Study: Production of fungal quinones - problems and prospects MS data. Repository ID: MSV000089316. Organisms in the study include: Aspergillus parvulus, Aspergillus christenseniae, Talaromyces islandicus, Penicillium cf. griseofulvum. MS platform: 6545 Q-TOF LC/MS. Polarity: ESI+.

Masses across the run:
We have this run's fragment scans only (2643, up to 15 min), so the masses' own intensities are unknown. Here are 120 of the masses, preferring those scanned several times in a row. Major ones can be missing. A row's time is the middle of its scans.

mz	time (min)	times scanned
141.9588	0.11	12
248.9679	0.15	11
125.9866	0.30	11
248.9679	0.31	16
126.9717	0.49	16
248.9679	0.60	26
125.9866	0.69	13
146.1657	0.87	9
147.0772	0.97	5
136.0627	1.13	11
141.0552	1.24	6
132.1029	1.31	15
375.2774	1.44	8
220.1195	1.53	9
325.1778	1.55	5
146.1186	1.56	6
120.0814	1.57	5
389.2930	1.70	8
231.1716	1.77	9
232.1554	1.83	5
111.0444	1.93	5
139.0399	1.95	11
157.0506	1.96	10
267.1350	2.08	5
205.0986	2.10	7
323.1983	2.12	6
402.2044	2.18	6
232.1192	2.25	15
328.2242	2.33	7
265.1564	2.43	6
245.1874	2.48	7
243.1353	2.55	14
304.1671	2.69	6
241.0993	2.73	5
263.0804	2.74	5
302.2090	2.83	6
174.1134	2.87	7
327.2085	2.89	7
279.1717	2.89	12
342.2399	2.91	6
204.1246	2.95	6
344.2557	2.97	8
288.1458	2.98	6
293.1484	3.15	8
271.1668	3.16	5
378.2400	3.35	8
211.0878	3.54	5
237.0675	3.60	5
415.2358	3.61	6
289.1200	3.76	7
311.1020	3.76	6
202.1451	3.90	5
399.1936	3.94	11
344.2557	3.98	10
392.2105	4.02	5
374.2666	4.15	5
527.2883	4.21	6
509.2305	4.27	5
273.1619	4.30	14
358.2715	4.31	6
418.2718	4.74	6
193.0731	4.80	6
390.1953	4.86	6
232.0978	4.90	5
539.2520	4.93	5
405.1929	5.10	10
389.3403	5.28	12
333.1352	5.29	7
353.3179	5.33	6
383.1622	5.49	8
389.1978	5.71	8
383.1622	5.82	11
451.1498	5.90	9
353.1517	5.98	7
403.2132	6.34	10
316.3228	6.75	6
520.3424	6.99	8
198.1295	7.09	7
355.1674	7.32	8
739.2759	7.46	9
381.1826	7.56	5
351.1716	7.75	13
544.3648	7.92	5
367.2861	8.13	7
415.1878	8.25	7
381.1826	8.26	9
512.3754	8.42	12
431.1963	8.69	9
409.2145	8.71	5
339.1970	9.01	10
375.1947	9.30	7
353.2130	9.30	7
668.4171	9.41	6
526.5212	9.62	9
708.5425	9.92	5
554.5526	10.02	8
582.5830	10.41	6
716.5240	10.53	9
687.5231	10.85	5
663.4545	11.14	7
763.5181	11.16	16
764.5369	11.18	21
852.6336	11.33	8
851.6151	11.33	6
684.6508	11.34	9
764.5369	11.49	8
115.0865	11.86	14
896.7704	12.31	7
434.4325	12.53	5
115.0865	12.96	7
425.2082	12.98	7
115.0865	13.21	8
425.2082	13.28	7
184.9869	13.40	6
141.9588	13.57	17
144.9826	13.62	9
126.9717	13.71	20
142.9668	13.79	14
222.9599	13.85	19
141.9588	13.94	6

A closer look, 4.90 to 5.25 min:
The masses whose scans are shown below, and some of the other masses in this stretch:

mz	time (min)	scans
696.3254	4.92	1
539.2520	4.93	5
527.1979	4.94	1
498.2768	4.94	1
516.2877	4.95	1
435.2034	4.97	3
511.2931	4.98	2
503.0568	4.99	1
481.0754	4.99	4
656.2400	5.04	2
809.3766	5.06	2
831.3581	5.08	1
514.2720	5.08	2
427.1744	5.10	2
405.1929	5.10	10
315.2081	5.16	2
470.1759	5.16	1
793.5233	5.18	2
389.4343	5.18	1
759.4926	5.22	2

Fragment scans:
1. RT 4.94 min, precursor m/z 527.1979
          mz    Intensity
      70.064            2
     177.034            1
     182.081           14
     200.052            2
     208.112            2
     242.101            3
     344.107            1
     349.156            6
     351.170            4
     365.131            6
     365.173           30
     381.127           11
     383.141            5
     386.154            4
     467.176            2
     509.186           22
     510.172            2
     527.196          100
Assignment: Small ions: 70.064 C4H8N+. Formula candidates: C26H31N4O6S+ 0.20; C22H31N4O11+ 0.14.

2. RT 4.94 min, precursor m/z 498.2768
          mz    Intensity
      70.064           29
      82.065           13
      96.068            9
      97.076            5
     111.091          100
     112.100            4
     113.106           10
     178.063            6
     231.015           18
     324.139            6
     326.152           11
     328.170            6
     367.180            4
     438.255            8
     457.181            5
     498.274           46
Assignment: Small ions: 113.106 C6H13N2+, 111.091 C6H11N2+, 82.065 C5H8N+, 70.064 C4H8N+. Commonly read as 70.064 (proline immonium), though other structures fit.

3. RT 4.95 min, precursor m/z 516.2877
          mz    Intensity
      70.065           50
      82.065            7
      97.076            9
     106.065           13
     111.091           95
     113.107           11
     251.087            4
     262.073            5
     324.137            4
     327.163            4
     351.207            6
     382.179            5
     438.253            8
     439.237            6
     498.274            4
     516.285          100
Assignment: Small ions: 113.107 C6H13N2+, 106.065 C7H8N+, 97.076 C5H9N2+, 82.065 C5H8N+, 70.065 C4H8N+. Commonly read as 70.065 (proline immonium), though other structures fit. Formula candidates: C31H38N3O4+ 0.15.

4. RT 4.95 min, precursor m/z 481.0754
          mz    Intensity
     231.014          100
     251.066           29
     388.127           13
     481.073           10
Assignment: Likely formula C20H20N2O8S2 ([M+H]+, ion C20H21N2O8S2+).
Ranked candidates for C20H20N2O8S2 [M+H]+:
43% Gliovirin, COc1ccc(C2SSC34CC56OC5C=CC(O)C6ON3C(=O)C2NC4=O)c(O)c1OC
57% other
Peak assignments:
388.127 = C19H20N2O7+•
481.073 = C20H21N2O8S2+ precursor

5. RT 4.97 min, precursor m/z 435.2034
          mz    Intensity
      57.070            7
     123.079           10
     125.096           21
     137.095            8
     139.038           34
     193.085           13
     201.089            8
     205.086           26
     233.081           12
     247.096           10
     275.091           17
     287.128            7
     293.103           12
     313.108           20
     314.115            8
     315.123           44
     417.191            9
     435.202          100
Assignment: Tentatively Asteltoxin B, CCC1OC2OC(C3OC3C=CC=Cc3oc(=O)cc(OC)c3C)C(O)C2(C)C1(C)O or a related isomer (C23H30O8, [M+H]+).
Ranked candidates for C23H30O8 [M+H]+:
19% Asteltoxin B, CCC1OC2OC(C3OC3C=CC=Cc3oc(=O)cc(OC)c3C)C(O)C2(C)C1(C)O
14% CCC1OC2OC3C(O)C(C=CC=Cc4oc(=O)cc(OC)c4C)OC3C2(C)C1(C)O
3% CCC1OC2(C)C(O)C(C3OC3C=CC=Cc3oc(=O)cc(OC)c3C)OC1(C)C2O (in silico)
64% other
Peak assignments:
57.070 = C4H9+
123.079 = C8H11O+
125.096 = C8H13O+
137.095 = C9H13O+
139.038 = C7H7O3+
193.085 = C11H13O3+
205.086 = C12H13O3+
233.081 = C13H13O4+
247.096 = C14H15O4+
275.091 = C15H15O5+
287.128 = C17H19O4+
293.103 = C15H17O6+
314.115 = C18H18O5+•
315.123 = C18H19O5+
417.191 = C23H29O7+ loss of H2O
435.202 = C23H31O8+ precursor

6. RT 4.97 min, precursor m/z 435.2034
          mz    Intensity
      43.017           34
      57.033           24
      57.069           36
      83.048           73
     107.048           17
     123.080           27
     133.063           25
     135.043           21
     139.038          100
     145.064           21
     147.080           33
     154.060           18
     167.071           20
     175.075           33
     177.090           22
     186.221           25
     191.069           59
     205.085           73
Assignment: Likely formula C23H30O8 ([M+H]+, ion C23H31O8+).
Ranked candidates for C23H30O8 [M+H]+:
7% Asteltoxin B, CCC1OC2OC(C3OC3C=CC=Cc3oc(=O)cc(OC)c3C)C(O)C2(C)C1(C)O
7% CCC1OC2OC3C(O)C(C=CC=Cc4oc(=O)cc(OC)c4C)OC3C2(C)C1(C)O
4% Aurovertin F, COc1cc(=O)oc(C=CC=CC=CC2OC3(C)C(C(C)O)OC(C)(C2O)C3O)c1C
3% CCC1OC2(C)C(O)C(C3OC3C=CC=Cc3oc(=O)cc(OC)c3C)OC1(C)C2O (in silico)
79% other
Peak assignments:
43.017 = C2H3O+
57.033 = C3H5O+
57.069 = C4H9+
83.048 = C5H7O+
107.048 = C7H7O+
123.080 = C8H11O+
133.063 = C9H9O+
135.043 = C8H7O2+
139.038 = C7H7O3+
145.064 = C10H9O+
147.080 = C10H11O+
175.075 = C11H11O2+
177.090 = C11H13O2+
191.069 = C11H11O3+
205.085 = C12H13O3+

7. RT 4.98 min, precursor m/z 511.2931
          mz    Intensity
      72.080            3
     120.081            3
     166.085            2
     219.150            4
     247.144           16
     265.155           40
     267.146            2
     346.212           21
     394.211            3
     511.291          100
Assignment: Likely formula C28H38N4O5 ([M+H]+, ion C28H39N4O5+).
Ranked candidates for C28H38N4O5 [M+H]+:
44% Bilaid A, CC(C)C(NC(=O)C(N)Cc1ccccc1)C(=O)NC(C(=O)NC(Cc1ccccc1)C(=O)O)C(C)C
3% CC(C)C(N)C(=O)NC(Cc1ccccc1)C(=O)NC(C(=O)NC(Cc1ccccc1)C(=O)O)C(C)C (in silico)
53% other
Peak assignments:
72.080 = C4H10N+
120.081 = C8H10N+
219.150 = C13H19N2O+
247.144 = C14H19N2O2+
265.155 = C14H21N2O3+
346.212 = C19H28N3O3+
394.211 = C23H28N3O3+
511.291 = C28H39N4O5+ precursor

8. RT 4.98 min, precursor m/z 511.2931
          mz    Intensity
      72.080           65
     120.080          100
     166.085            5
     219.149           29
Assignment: The ion is C28H39N4O5+.
Peak assignments:
72.080 = C4H10N+
120.080 = C8H10N+
166.085 = C9H12NO2+
219.149 = C13H19N2O+

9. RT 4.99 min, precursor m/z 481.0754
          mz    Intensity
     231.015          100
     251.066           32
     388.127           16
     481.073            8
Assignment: Likely formula C20H20N2O8S2 ([M+H]+, ion C20H21N2O8S2+).
Ranked candidates for C20H20N2O8S2 [M+H]+:
43% Gliovirin, COc1ccc(C2SSC34CC56OC5C=CC(O)C6ON3C(=O)C2NC4=O)c(O)c1OC
57% other
Peak assignments:
388.127 = C19H20N2O7+•
481.073 = C20H21N2O8S2+ precursor

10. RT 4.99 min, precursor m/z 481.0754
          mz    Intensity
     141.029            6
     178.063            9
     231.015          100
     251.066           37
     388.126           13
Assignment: Likely formula C20H20N2O8S2 ([M+H]+, ion C20H21N2O8S2+).
Ranked candidates for C20H20N2O8S2 [M+H]+:
43% Gliovirin, COc1ccc(C2SSC34CC56OC5C=CC(O)C6ON3C(=O)C2NC4=O)c(O)c1OC
57% other
Peak assignments:
141.029 = C5H5N2O3+
388.126 = C19H20N2O7+•

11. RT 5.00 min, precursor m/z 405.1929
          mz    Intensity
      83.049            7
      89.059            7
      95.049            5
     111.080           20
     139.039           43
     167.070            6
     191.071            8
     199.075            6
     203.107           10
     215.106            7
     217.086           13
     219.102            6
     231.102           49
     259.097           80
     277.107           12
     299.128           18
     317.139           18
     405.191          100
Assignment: The ion is C22H29O7+. Likely class: Furofurans.
Peak assignments:
83.049 = C5H7O+
89.059 = C4H9O2+
95.049 = C6H7O+
111.080 = C7H11O+
139.039 = C7H7O3+
167.070 = C9H11O3+
191.071 = C11H11O3+
199.075 = C13H11O2+
203.107 = C13H15O2+
215.106 = C14H15O2+
217.086 = C13H13O3+
219.102 = C13H15O3+
231.102 = C14H15O3+
259.097 = C15H15O4+
277.107 = C15H17O5+
299.128 = C18H19O4+
317.139 = C18H21O5+ loss of C4H8O2
405.191 = C22H29O7+ precursor

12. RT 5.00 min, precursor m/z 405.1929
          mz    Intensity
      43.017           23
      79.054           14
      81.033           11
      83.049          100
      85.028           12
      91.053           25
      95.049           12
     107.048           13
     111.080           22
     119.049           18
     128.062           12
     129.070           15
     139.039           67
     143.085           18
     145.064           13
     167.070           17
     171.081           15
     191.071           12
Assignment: C22H28O7, seen as [M+H]+. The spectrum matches Asteltoxin C, COc1cc(=O)oc(C=CC=CC=CC2OC3OC(C)C(C)(O)C3(C)C2O)c1C (MSI level 2).
Peak assignments:
43.017 = C2H3O+
79.054 = C6H7+
81.033 = C5H5O+
83.049 = C5H7O+
85.028 = C4H5O2+
91.053 = C7H7+
95.049 = C6H7O+
107.048 = C7H7O+
111.080 = C7H11O+
119.049 = C8H7O+
128.062 = C10H8+•
129.070 = C10H9+
139.039 = C7H7O3+ from *c1oc(=O)cc(OC)c1C
143.085 = C11H11+
145.064 = C10H9O+
167.070 = C9H11O3+ from *C=Cc1oc(=O)cc(OC)c1C
171.081 = C12H11O+
191.071 = C11H11O3+ from *C=CC=Cc1oc(=O)cc(OC)c1C

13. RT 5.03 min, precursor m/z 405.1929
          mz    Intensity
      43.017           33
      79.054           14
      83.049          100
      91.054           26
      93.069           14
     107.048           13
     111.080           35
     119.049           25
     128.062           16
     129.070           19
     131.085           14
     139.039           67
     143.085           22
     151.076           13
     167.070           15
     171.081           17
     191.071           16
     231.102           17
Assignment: Asteltoxin C, C22H28O7, [M+H]+, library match (level 2). SMILES C(=CC=Cc1oc(=O)cc(OC)c1C)C=CC1OC2OC(C)C(C)(O)C2(C)C1O.
Peak assignments:
43.017 = C2H3O+
79.054 = C6H7+
83.049 = C5H7O+
91.054 = C7H7+
93.069 = C7H9+
107.048 = C7H7O+
111.080 = C7H11O+
119.049 = C8H7O+
128.062 = C10H8+•
129.070 = C10H9+
131.085 = C10H11+
139.039 = C7H7O3+ from *c1oc(=O)cc(OC)c1C
143.085 = C11H11+
151.076 = C9H11O2+
167.070 = C9H11O3+ from *C=Cc1oc(=O)cc(OC)c1C
171.081 = C12H11O+
191.071 = C11H11O3+ from *C=CC=Cc1oc(=O)cc(OC)c1C

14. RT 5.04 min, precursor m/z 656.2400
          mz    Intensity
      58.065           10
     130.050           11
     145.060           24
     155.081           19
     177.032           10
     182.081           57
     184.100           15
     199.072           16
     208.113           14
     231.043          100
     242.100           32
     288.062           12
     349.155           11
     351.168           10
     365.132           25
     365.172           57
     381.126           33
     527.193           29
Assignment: Losses from the precursor: C5H7NO3 to 527.193. Small ions: 58.065 C3H8N+.

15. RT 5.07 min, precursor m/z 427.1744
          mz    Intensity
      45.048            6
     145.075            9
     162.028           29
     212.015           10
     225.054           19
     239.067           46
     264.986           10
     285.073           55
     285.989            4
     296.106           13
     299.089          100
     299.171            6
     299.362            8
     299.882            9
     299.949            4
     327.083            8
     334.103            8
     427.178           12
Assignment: Appears at about the same time as scan 12, and together they fit one molecule, C22H28O7, as [M+H]+ there and [M+Na]+ here. That would make the ion C22H28NaO7+.
Ranked candidates for C22H28O7 [M+Na]+:
44% Asteltoxin C, COc1cc(=O)oc(C=CC=CC=CC2OC3OC(C)C(C)(O)C3(C)C2O)c1C
56% other
Peak assignments:
162.028 = C7H7NaO3+•
225.054 = C14H9O3+
239.067 = C13H12NaO3+
327.083 = C16H16NaO6+

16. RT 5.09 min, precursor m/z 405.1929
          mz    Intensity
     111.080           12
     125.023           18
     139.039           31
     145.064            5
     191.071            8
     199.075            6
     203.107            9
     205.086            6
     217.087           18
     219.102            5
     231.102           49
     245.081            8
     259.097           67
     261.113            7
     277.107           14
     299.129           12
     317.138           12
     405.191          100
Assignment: The ion is C22H29O7+.
Peak assignments:
111.080 = C7H11O+
125.023 = C6H5O3+
139.039 = C7H7O3+
145.064 = C10H9O+
191.071 = C11H11O3+
199.075 = C13H11O2+
203.107 = C13H15O2+
205.086 = C12H13O3+
217.087 = C13H13O3+
219.102 = C13H15O3+
231.102 = C14H15O3+
245.081 = C14H13O4+
259.097 = C15H15O4+
261.113 = C15H17O4+
277.107 = C15H17O5+
299.129 = C18H19O4+
317.138 = C18H21O5+ loss of C4H8O2
405.191 = C22H29O7+ precursor

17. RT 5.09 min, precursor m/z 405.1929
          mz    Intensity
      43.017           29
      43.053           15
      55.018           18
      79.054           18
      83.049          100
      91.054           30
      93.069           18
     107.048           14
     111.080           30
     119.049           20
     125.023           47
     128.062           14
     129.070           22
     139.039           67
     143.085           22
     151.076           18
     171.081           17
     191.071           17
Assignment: C22H28O7, [M+H]+: Asteltoxin C or an isomer (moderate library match). COc1cc(=O)oc(C=CC=CC=CC2OC3OC(C)C(C)(O)C3(C)C2O)c1C.
Peak assignments:
43.017 = C2H3O+
79.054 = C6H7+
83.049 = C5H7O+
91.054 = C7H7+
93.069 = C7H9+
107.048 = C7H7O+
111.080 = C7H11O+
119.049 = C8H7O+
128.062 = C10H8+•
129.070 = C10H9+
139.039 = C7H7O3+
143.085 = C11H11+
151.076 = C9H11O2+
171.081 = C12H11O+

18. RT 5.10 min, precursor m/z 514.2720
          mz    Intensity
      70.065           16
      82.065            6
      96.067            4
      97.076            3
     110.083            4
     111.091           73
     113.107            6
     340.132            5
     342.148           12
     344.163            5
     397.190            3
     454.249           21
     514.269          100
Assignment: Losses from the precursor: C2H4O2 to 454.249. Small ions: 113.107 C6H13N2+, 111.091 C6H11N2+, 82.065 C5H8N+, 70.065 C4H8N+. Commonly read as 70.065 (proline immonium), though other structures fit.

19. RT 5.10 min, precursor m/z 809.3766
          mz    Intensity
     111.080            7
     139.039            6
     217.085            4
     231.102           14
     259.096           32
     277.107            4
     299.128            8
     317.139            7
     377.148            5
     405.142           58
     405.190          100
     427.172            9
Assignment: Appears at about the same time as scan 12, and the two masses fit one molecule, C22H28O7, as [M+H]+ there and [2M+H]+ here. So this ion is probably C44H57O14+.
Peak assignments:
111.080 = C7H11O+
139.039 = C7H7O3+
217.085 = C13H13O3+
231.102 = C14H15O3+
259.096 = C15H15O4+
277.107 = C15H17O5+
299.128 = C18H19O4+
317.139 = C18H21O5+
405.190 = C22H29O7+
427.172 = C24H27O7+

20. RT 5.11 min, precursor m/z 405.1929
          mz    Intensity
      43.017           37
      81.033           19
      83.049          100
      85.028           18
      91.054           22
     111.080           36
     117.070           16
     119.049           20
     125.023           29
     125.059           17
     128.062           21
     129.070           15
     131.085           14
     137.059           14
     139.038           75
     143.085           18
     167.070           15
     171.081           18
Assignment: Tentative: Asteltoxin C (C22H28O7, [M+H]+), COc1cc(=O)oc(C=CC=CC=CC2OC3OC(C)C(C)(O)C3(C)C2O)c1C, or a close isomer.
Peak assignments:
43.017 = C2H3O+
81.033 = C5H5O+
83.049 = C5H7O+
85.028 = C4H5O2+
91.054 = C7H7+
111.080 = C7H11O+
117.070 = C9H9+
119.049 = C8H7O+
125.059 = C7H9O2+
128.062 = C10H8+•
129.070 = C10H9+
131.085 = C10H11+
139.038 = C7H7O3+
143.085 = C11H11+
167.070 = C9H11O3+
171.081 = C12H11O+

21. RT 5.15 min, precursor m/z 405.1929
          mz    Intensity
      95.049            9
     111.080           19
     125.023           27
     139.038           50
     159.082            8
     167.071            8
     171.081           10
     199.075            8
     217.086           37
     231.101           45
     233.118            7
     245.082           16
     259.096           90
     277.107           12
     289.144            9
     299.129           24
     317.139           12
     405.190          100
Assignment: The ion is C22H29O7+.
Peak assignments:
95.049 = C6H7O+
111.080 = C7H11O+
125.023 = C6H5O3+
139.038 = C7H7O3+
167.071 = C9H11O3+
199.075 = C13H11O2+
217.086 = C13H13O3+
231.101 = C14H15O3+
233.118 = C14H17O3+
259.096 = C15H15O4+
277.107 = C15H17O5+
289.144 = C17H21O4+
299.129 = C18H19O4+
317.139 = C18H21O5+ loss of C4H8O2
405.190 = C22H29O7+ precursor

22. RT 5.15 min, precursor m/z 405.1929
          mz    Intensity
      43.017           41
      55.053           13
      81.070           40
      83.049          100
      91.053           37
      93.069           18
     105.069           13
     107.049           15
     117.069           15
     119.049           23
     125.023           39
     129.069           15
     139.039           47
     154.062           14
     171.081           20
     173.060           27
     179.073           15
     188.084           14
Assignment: Likely formula C22H28O7 ([M+H]+, ion C22H29O7+).
Ranked candidates for C22H28O7 [M+H]+:
25% Asteltoxin C, COc1cc(=O)oc(C=CC=CC=CC2OC3OC(C)C(C)(O)C3(C)C2O)c1C
9% COc1cc(=O)oc(C=CC=CC=CC2OC3(C)C(C)OC(C)(C2O)C3O)c1C
5% COc1cc(C=CC=CC=CC2(C)OC3(C)C(C)OC(C)(C2O)C3O)oc(=O)c1
61% other
Peak assignments:
43.017 = C2H3O+
55.053 = C4H7+
81.070 = C6H9+
83.049 = C5H7O+
91.053 = C7H7+
93.069 = C7H9+
105.069 = C8H9+
107.049 = C7H7O+
117.069 = C9H9+
119.049 = C8H7O+
125.023 = C6H5O3+
129.069 = C10H9+
139.039 = C7H7O3+
154.062 = C8H10O3+•
171.081 = C12H11O+
173.060 = C11H9O2+
188.084 = C12H12O2+•

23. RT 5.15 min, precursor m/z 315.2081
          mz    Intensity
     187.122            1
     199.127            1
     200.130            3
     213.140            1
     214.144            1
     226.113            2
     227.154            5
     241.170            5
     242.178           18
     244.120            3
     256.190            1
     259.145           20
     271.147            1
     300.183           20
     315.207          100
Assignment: The ion is C19H27N2O2+.
Peak assignments:
187.122 = C12H15N2+
200.130 = C13H16N2+•
227.154 = C15H19N2+ loss of C4H8O2
241.170 = C16H21N2+ loss of C3H6O2
242.178 = C16H22N2+•
244.120 = C14H16N2O2+•
259.145 = C15H19N2O2+ loss of C4H8
300.183 = C18H24N2O2+•
315.207 = C19H27N2O2+ precursor

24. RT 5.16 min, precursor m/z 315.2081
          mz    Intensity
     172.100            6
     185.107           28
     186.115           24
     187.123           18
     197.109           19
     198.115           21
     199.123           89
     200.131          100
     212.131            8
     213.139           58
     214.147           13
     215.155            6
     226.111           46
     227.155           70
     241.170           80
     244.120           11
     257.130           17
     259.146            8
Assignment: Likely formula C19H26N2O2 ([M+H]+, ion C19H27N2O2+).
Peak assignments:
185.107 = C12H13N2+
186.115 = C12H14N2+•
187.123 = C12H15N2+
198.115 = C13H14N2+•
199.123 = C13H15N2+
200.131 = C13H16N2+•
213.139 = C14H17N2+
214.147 = C14H18N2+•
215.155 = C14H19N2+
226.111 = C14H14N2O+•
227.155 = C15H19N2+ loss of C4H8O2
241.170 = C16H21N2+ loss of C3H6O2
244.120 = C14H16N2O2+•

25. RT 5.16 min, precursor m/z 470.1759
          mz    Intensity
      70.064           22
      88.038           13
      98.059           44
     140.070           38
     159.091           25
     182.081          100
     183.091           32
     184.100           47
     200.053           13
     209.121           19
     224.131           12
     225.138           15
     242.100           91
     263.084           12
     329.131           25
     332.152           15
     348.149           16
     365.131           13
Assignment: Small ions: 159.091 C10H11N2+, 88.038 C3H6NO2+, 70.064 C4H8N+. Commonly read as 159.091 (tryptophan immonium), 70.064 (proline immonium), though other structures fit. Formula candidates: C15H28N5O12+ 0.20.

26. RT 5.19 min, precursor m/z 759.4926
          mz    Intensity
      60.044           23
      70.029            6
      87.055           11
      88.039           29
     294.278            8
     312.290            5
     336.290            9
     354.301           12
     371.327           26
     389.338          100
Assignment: Small ions: 88.039 C3H6NO2+, 87.055 C3H7N2O+, 70.029 C3H4NO+, 60.044 C2H6NO+.

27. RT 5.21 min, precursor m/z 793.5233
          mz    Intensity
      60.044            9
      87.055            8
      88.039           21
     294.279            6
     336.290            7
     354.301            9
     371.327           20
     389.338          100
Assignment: Small ions: 88.039 C3H6NO2+, 87.055 C3H7N2O+, 60.044 C2H6NO+.

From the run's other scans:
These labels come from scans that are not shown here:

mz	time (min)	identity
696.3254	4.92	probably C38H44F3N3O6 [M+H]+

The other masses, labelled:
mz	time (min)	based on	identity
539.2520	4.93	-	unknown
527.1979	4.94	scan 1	unknown
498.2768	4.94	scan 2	unknown
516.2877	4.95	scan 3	unknown
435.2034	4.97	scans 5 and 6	tentatively Asteltoxin B or an isomer, C23H30O8 [M+H]+
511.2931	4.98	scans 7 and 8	probably C28H38N4O5 [M+H]+
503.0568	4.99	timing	probably [M+Na]+ of the molecule that gives 481.0754 (C20H20N2O8S2)
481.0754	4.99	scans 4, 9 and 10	probably C20H20N2O8S2 [M+H]+
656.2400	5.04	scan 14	unknown
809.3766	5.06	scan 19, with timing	probably [2M+H]+ of the molecule that gives 405.1929 (putatively Asteltoxin C)
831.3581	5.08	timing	probably [2M+Na]+ of the molecule that gives 405.1929 (putatively Asteltoxin C)
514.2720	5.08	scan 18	unknown
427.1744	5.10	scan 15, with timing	probably [M+Na]+ of the molecule that gives 405.1929 (putatively Asteltoxin C)
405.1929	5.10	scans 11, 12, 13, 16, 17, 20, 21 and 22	putatively Asteltoxin C, C22H28O7 [M+H]+
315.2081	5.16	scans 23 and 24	probably C19H26N2O2 [M+H]+
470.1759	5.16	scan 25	unknown
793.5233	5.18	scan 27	unknown
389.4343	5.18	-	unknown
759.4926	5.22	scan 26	unknown

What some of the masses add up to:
- At 4.99 min, 2 masses probably come from one molecule, C20H20N2O8S2: 481.0754 [M+H]+ and 503.0568 [M+Na]+.
- At 5.10 min, 4 masses probably come from one molecule, putatively Asteltoxin C (C22H28O7): 405.1929 [M+H]+, 427.1744 [M+Na]+, 809.3766 [2M+H]+ and 831.3581 [2M+Na]+.